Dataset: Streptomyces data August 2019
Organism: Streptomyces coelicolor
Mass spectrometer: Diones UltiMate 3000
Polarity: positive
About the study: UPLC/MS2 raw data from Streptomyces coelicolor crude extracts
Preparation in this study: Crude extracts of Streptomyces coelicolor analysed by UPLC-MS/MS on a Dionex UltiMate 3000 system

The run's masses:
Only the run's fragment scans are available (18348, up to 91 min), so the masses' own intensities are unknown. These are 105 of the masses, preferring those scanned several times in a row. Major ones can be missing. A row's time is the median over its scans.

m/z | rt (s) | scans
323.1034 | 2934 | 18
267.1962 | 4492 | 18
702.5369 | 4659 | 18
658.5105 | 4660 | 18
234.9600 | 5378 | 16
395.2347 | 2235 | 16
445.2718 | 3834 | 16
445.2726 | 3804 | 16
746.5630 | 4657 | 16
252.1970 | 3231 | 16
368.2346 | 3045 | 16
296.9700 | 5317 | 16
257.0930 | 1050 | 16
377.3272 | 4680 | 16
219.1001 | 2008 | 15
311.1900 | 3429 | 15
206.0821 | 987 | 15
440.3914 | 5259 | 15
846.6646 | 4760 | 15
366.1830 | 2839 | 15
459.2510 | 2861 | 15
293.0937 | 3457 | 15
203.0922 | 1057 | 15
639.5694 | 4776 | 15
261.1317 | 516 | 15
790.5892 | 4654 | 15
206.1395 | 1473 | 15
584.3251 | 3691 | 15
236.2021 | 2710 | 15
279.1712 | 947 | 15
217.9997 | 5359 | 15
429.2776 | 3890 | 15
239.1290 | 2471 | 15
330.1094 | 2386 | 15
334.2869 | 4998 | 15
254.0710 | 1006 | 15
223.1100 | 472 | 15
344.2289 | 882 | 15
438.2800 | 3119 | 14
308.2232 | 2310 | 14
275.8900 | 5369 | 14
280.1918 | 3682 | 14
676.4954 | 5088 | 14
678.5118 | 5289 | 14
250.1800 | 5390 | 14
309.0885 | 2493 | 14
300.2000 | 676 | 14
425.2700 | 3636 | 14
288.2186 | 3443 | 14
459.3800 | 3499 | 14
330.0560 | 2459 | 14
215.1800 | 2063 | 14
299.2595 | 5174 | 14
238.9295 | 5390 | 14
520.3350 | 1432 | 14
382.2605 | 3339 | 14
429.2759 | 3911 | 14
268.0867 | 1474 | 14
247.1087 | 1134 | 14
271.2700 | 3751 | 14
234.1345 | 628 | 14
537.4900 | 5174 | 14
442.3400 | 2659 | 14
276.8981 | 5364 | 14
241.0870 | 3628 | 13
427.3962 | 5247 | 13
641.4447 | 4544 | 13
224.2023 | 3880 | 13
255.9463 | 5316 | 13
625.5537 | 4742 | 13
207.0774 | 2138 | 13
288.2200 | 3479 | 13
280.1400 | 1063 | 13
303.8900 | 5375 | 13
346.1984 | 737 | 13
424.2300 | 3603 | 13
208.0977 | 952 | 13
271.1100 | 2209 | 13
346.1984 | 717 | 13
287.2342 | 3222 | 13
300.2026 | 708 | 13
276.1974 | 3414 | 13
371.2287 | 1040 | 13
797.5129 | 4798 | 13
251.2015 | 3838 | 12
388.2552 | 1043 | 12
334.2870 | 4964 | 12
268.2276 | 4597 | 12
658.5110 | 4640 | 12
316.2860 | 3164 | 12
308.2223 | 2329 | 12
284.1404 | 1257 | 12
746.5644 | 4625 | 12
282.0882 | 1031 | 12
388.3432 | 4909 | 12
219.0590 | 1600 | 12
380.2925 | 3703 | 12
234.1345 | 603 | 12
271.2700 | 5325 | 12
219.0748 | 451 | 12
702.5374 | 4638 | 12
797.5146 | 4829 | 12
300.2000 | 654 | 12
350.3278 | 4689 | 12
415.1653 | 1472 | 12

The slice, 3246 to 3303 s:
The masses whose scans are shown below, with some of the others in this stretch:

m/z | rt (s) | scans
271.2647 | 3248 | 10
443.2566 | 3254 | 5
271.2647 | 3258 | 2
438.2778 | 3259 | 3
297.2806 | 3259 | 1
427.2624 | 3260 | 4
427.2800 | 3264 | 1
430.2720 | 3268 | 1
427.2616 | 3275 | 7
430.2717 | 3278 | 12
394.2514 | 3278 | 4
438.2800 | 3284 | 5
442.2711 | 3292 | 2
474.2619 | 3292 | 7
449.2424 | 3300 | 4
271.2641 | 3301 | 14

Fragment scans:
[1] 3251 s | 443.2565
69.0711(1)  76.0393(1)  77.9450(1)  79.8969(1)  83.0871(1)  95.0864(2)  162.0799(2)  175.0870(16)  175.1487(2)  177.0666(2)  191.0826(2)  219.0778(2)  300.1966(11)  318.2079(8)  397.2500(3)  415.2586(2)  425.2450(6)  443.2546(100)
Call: Ion formula C25H35N2O5+; adduct and structure open. This scan alone may not settle the call. Estimated probability 0.96.
Peak formulas, by exact mass: 443.2546: precursor; 425.2450: C25H33N2O4+ (loss of H2O); 397.2500: C24H33N2O3+ (loss of CH2O2); 318.2079: C19H28NO3+ (loss of C6H7NO2); 300.1966: C19H26NO2+ (loss of C6H9NO3); 219.0778: C11H11N2O3+; 191.0826: C10H11N2O2+; 177.0666: C9H9N2O2+; 175.1487: C13H19+; 175.0870: C10H11N2O+; 162.0799: C9H10N2O+•; 95.0864: C7H11+; 76.0393: C2H6NO2+; 69.0711: C5H9+

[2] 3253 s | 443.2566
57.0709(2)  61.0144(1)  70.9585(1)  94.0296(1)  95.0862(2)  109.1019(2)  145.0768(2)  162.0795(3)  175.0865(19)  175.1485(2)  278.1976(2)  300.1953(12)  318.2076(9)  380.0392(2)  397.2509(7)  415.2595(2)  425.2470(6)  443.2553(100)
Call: Ion formula C25H35N2O5+; adduct and structure open. This scan alone may not settle the call. Estimated probability 0.98.
Peak formulas, by exact mass: 443.2553: precursor; 425.2470: C25H33N2O4+ (loss of H2O); 397.2509: C24H33N2O3+ (loss of CH2O2); 318.2076: C19H28NO3+ (loss of C6H7NO2); 278.1976: C13H28NO5+ (loss of C12H7N); 175.1485: C13H19+; 162.0795: C9H10N2O+•; 145.0768: C9H9N2+; 109.1019: C8H13+; 95.0862: C7H11+; 94.0296: C5H4NO+; 57.0709: C4H9+

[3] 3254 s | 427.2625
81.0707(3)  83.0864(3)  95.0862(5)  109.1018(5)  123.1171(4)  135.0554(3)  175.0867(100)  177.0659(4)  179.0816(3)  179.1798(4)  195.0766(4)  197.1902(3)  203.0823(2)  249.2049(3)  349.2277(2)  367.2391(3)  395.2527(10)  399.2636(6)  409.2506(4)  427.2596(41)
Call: Ion formula probably C25H35N2O4+. This scan alone may not settle the call. Estimated probability 0.70.
Peak formulas, by exact mass: 427.2596: precursor; 175.0867: C10H11N2O+; 109.1018: C8H13+; 95.0862: C7H11+
Chance of each structure for C25H34N2O4 [M+H]+: CCCCCCCCCCCC1=C(O)C(=O)C=C(Nc2ccc(NC(C)=O)cc2)C1=O, p=0.26; other, p=0.74

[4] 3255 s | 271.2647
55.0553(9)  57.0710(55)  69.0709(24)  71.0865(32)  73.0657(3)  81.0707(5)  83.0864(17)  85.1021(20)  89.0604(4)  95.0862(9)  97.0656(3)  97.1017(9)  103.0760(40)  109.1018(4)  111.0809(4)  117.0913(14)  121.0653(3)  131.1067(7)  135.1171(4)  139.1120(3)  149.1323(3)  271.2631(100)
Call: Small ions: 103.0760 C5H11O2+, 97.1017 C7H13+, 89.0604 C4H9O2+, 85.1021 C6H13+, 83.0864 C6H11+, 73.0657 C4H9O+, 71.0865 C5H11+, 69.0709 C5H9+.

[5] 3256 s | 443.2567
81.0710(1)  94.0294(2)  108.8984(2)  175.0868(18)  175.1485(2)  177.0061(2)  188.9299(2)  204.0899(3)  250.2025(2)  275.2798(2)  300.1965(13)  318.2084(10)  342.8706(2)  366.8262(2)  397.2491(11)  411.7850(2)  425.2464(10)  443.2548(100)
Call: Ion formula C25H35N2O5+; adduct and structure open. This scan alone may not settle the call. Estimated probability 0.90.
Peak formulas, by exact mass: 443.2548: precursor; 425.2464: C25H33N2O4+ (loss of H2O); 318.2084: C19H28NO3+ (loss of C6H7NO2); 300.1965: C19H26NO2+ (loss of C6H9NO3); 250.2025: C12H28NO4+ (loss of C13H7NO); 204.0899: C11H12N2O2+•; 175.1485: C13H19+; 175.0868: C10H11N2O+; 94.0294: C5H4NO+; 81.0710: C6H9+

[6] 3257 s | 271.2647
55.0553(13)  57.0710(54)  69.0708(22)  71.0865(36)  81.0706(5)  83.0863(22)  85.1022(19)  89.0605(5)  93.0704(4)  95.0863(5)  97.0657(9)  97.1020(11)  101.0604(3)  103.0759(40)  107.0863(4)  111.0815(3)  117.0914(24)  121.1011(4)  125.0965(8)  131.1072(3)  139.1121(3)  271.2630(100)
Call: Small ions: 131.1072 C7H15O2+, 117.0914 C6H13O2+, 103.0759 C5H11O2+, 101.0604 C5H9O2+, 97.1020 C7H13+, 89.0605 C4H9O2+, 85.1022 C6H13+, 83.0863 C6H11+, 71.0865 C5H11+, 69.0708 C5H9+.

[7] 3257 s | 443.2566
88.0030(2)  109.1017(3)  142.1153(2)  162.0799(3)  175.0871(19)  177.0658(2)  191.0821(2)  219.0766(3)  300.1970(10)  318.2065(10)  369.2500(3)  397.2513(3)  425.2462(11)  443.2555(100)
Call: Ion formula C25H35N2O5+; adduct and structure open. This scan alone may not settle the call. Estimated probability 0.92.
Peak formulas, by exact mass: 443.2555: precursor; 425.2462: C25H33N2O4+ (loss of H2O); 397.2513: C24H33N2O3+ (loss of CH2O2); 300.1970: C19H26NO2+ (loss of C6H9NO3); 191.0821: C10H11N2O2+; 175.0871: C10H11N2O+; 162.0799: C9H10N2O+•; 109.1017: C8H13+; 88.0030: C2H2NO3+

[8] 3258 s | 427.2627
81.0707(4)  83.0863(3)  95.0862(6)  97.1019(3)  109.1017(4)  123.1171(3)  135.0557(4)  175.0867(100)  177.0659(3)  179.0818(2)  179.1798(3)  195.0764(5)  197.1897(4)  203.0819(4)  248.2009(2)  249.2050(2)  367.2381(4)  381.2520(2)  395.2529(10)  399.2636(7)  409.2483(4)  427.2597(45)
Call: Ion formula probably C25H35N2O4+. This scan alone may not settle the call. Estimated probability 0.61.
Peak formulas, by exact mass: 427.2597: precursor; 175.0867: C10H11N2O+; 135.0557: C7H7N2O+; 109.1017: C8H13+; 95.0862: C7H11+
Chance of each structure for C25H34N2O4 [M+H]+: CCCCCCCCCCCC1=C(O)C(=O)C=C(Nc2ccc(NC(C)=O)cc2)C1=O, p=0.22; other, p=0.78

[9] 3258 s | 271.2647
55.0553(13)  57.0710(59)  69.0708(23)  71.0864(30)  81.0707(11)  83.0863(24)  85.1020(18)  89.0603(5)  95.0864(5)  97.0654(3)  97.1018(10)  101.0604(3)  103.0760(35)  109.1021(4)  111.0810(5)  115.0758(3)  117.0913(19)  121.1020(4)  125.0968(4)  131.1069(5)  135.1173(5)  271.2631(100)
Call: Small ions: 115.0758 C6H11O2+, 103.0760 C5H11O2+, 101.0604 C5H9O2+, 97.1018 C7H13+, 89.0603 C4H9O2+, 85.1020 C6H13+, 83.0863 C6H11+, 71.0864 C5H11+, 69.0708 C5H9+.

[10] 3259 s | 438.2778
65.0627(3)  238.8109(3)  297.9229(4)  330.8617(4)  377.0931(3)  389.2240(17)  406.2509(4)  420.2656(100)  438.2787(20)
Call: Ion formula probably C25H41ClNO3+.

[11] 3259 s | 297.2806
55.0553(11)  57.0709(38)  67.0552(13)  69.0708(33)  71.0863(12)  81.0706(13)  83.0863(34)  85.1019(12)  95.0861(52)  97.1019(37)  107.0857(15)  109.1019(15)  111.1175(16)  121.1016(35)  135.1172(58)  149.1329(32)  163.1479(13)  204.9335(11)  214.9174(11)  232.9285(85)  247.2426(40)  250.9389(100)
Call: Ion formula C19H37O2+; adduct and structure open. Estimated probability 0.93.
Peak formulas, by exact mass: 247.2426: C18H31+; 149.1329: C11H17+; 135.1172: C10H15+; 121.1016: C9H13+; 111.1175: C8H15+ (loss of C11H22O2); 109.1019: C8H13+ (loss of C11H24O2); 107.0857: C8H11+; 97.1019: C7H13+; 95.0861: C7H11+; 85.1019: C6H13+; 83.0863: C6H11+; 81.0706: C6H9+; 71.0863: C5H11+; 69.0708: C5H9+; 67.0552: C5H7+; 57.0709: C4H9+; 55.0553: C4H7+

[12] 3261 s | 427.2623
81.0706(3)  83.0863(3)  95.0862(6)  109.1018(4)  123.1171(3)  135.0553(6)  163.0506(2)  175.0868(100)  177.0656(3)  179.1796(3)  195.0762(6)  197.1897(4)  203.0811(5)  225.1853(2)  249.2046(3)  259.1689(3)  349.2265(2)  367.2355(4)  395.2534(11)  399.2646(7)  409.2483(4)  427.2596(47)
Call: Ion formula probably C25H35N2O4+. This scan alone may not settle the call. Estimated probability 0.60.
Peak formulas, by exact mass: 427.2596: precursor; 175.0868: C10H11N2O+; 135.0553: C7H7N2O+; 95.0862: C7H11+
Chance of each structure for C25H34N2O4 [M+H]+: CCCCCCCCCCCC1=C(O)C(=O)C=C(Nc2ccc(NC(C)=O)cc2)C1=O, p=0.22; other, p=0.78

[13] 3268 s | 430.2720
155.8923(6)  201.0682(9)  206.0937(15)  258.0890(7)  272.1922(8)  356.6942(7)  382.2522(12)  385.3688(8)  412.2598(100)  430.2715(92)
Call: Ion formula probably C24H36N3O4+. This scan alone may not settle the call.

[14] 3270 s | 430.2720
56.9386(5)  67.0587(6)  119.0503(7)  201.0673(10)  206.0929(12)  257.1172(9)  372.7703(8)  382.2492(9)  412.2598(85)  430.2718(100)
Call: Ion formula probably C24H36N3O4+. This scan alone may not settle the call.

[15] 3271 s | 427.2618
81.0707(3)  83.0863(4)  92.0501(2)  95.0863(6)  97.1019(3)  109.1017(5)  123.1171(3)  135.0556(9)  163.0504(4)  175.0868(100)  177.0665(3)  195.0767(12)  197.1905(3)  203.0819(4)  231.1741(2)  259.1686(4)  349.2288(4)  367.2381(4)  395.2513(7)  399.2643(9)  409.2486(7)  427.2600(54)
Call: Ion formula probably C25H35N2O4+. This scan alone may not settle the call. Estimated probability 0.56.
Peak formulas, by exact mass: 427.2600: precursor; 195.0767: C9H11N2O3+; 175.0868: C10H11N2O+; 135.0556: C7H7N2O+; 109.1017: C8H13+; 95.0863: C7H11+
Chance of each structure for C25H34N2O4 [M+H]+: CCCCCCCCCCCC1=C(O)C(=O)C=C(Nc2ccc(NC(C)=O)cc2)C1=O, p=0.22; other, p=0.78

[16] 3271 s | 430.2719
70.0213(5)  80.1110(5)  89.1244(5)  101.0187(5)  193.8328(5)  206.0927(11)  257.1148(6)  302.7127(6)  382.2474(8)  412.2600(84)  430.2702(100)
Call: Ion formula probably C24H36N3O4+. This scan alone may not settle the call.

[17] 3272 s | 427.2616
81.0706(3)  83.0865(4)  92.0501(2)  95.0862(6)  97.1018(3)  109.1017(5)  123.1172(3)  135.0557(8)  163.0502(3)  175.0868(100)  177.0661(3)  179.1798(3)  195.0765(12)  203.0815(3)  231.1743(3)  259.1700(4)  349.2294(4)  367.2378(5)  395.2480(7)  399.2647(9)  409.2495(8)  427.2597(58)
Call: Ion formula probably C25H35N2O4+. This scan alone may not settle the call. Estimated probability 0.64.
Peak formulas, by exact mass: 427.2597: precursor; 409.2495: C25H33N2O3+ (loss of H2O); 175.0868: C10H11N2O+; 135.0557: C7H7N2O+; 109.1017: C8H13+; 95.0862: C7H11+; 83.0865: C6H11+
Chance of each structure for C25H34N2O4 [M+H]+: CCCCCCCCCCCC1=C(O)C(=O)C=C(Nc2ccc(NC(C)=O)cc2)C1=O, p=0.22; other, p=0.78

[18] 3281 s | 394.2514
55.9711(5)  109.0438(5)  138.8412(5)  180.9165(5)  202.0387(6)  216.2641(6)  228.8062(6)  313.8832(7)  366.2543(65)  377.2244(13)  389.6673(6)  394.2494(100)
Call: Precursor loses NH3 to 377.2244.

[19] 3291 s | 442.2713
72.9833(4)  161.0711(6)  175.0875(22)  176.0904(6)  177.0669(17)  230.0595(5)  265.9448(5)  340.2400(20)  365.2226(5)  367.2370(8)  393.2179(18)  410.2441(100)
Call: Tentative formulas, best first: C21H42NNaO5P+, score 0.23.

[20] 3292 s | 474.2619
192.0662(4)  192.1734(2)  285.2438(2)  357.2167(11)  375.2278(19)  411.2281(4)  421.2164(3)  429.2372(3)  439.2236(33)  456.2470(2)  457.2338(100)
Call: Ion formula probably C25H36N3O6+.

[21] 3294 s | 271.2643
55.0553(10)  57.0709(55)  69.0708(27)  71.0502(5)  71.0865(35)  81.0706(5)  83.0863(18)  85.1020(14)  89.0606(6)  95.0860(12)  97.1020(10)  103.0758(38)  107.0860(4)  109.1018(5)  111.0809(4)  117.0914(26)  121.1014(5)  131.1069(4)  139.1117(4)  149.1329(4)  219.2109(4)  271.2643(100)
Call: Likely formula C17H34O2 ([M+H]+, ion C17H35O2+). Estimated probability 0.98.
Peak formulas, by exact mass: 271.2643: precursor; 149.1329: C11H17+; 139.1117: C9H15O+; 131.1069: C7H15O2+ (loss of C10H20); 121.1014: C9H13+; 117.0914: C6H13O2+ (loss of C11H22); 111.0809: C7H11O+; 109.1018: C8H13+; 107.0860: C8H11+; 103.0758: C5H11O2+ (loss of C12H24); 97.1020: C7H13+ (loss of C10H22O2); 95.0860: C7H11+; 85.1020: C6H13+ (loss of C11H22O2); 83.0863: C6H11+ (loss of C11H24O2); 81.0706: C6H9+; 71.0865: C5H11+; 71.0502: C4H7O+; 69.0708: C5H9+; 57.0709: C4H9+; 55.0553: C4H7+
Chance of each structure for C17H34O2 [M+H]+: Methyl hexadecanoate, CCCCCCCCCCCCCCCC(=O)OC, p=0.38; other, p=0.62

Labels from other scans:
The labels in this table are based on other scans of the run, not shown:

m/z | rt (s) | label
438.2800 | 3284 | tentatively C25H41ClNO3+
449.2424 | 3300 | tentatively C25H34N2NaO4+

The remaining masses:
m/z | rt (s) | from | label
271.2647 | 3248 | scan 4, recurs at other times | unassigned (perhaps background, or a peak's tail)
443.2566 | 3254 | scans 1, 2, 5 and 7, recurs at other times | probably C25H35N2O5+ (perhaps background, or a peak's tail)
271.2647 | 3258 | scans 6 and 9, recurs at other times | unassigned (perhaps background, or a peak's tail)
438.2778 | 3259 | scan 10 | tentatively C25H41ClNO3+
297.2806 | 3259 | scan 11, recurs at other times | C19H37O2+ (perhaps background, or a peak's tail)
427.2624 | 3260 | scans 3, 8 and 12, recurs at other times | tentatively C25H35N2O4+ (perhaps background, or a peak's tail)
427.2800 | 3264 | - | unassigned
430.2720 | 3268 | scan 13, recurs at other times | tentatively C24H36N3O4+ (perhaps background, or a peak's tail)
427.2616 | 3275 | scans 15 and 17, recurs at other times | tentatively C25H35N2O4+ (perhaps background, or a peak's tail)
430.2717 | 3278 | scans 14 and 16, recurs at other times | tentatively C24H36N3O4+ (perhaps background, or a peak's tail)
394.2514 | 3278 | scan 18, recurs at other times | unassigned (perhaps background, or a peak's tail)
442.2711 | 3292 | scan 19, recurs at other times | unassigned (perhaps background, or a peak's tail)
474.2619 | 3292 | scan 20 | tentatively C25H36N3O6+
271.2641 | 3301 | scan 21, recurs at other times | probably C17H34O2 [M+H]+ (perhaps background, or a peak's tail)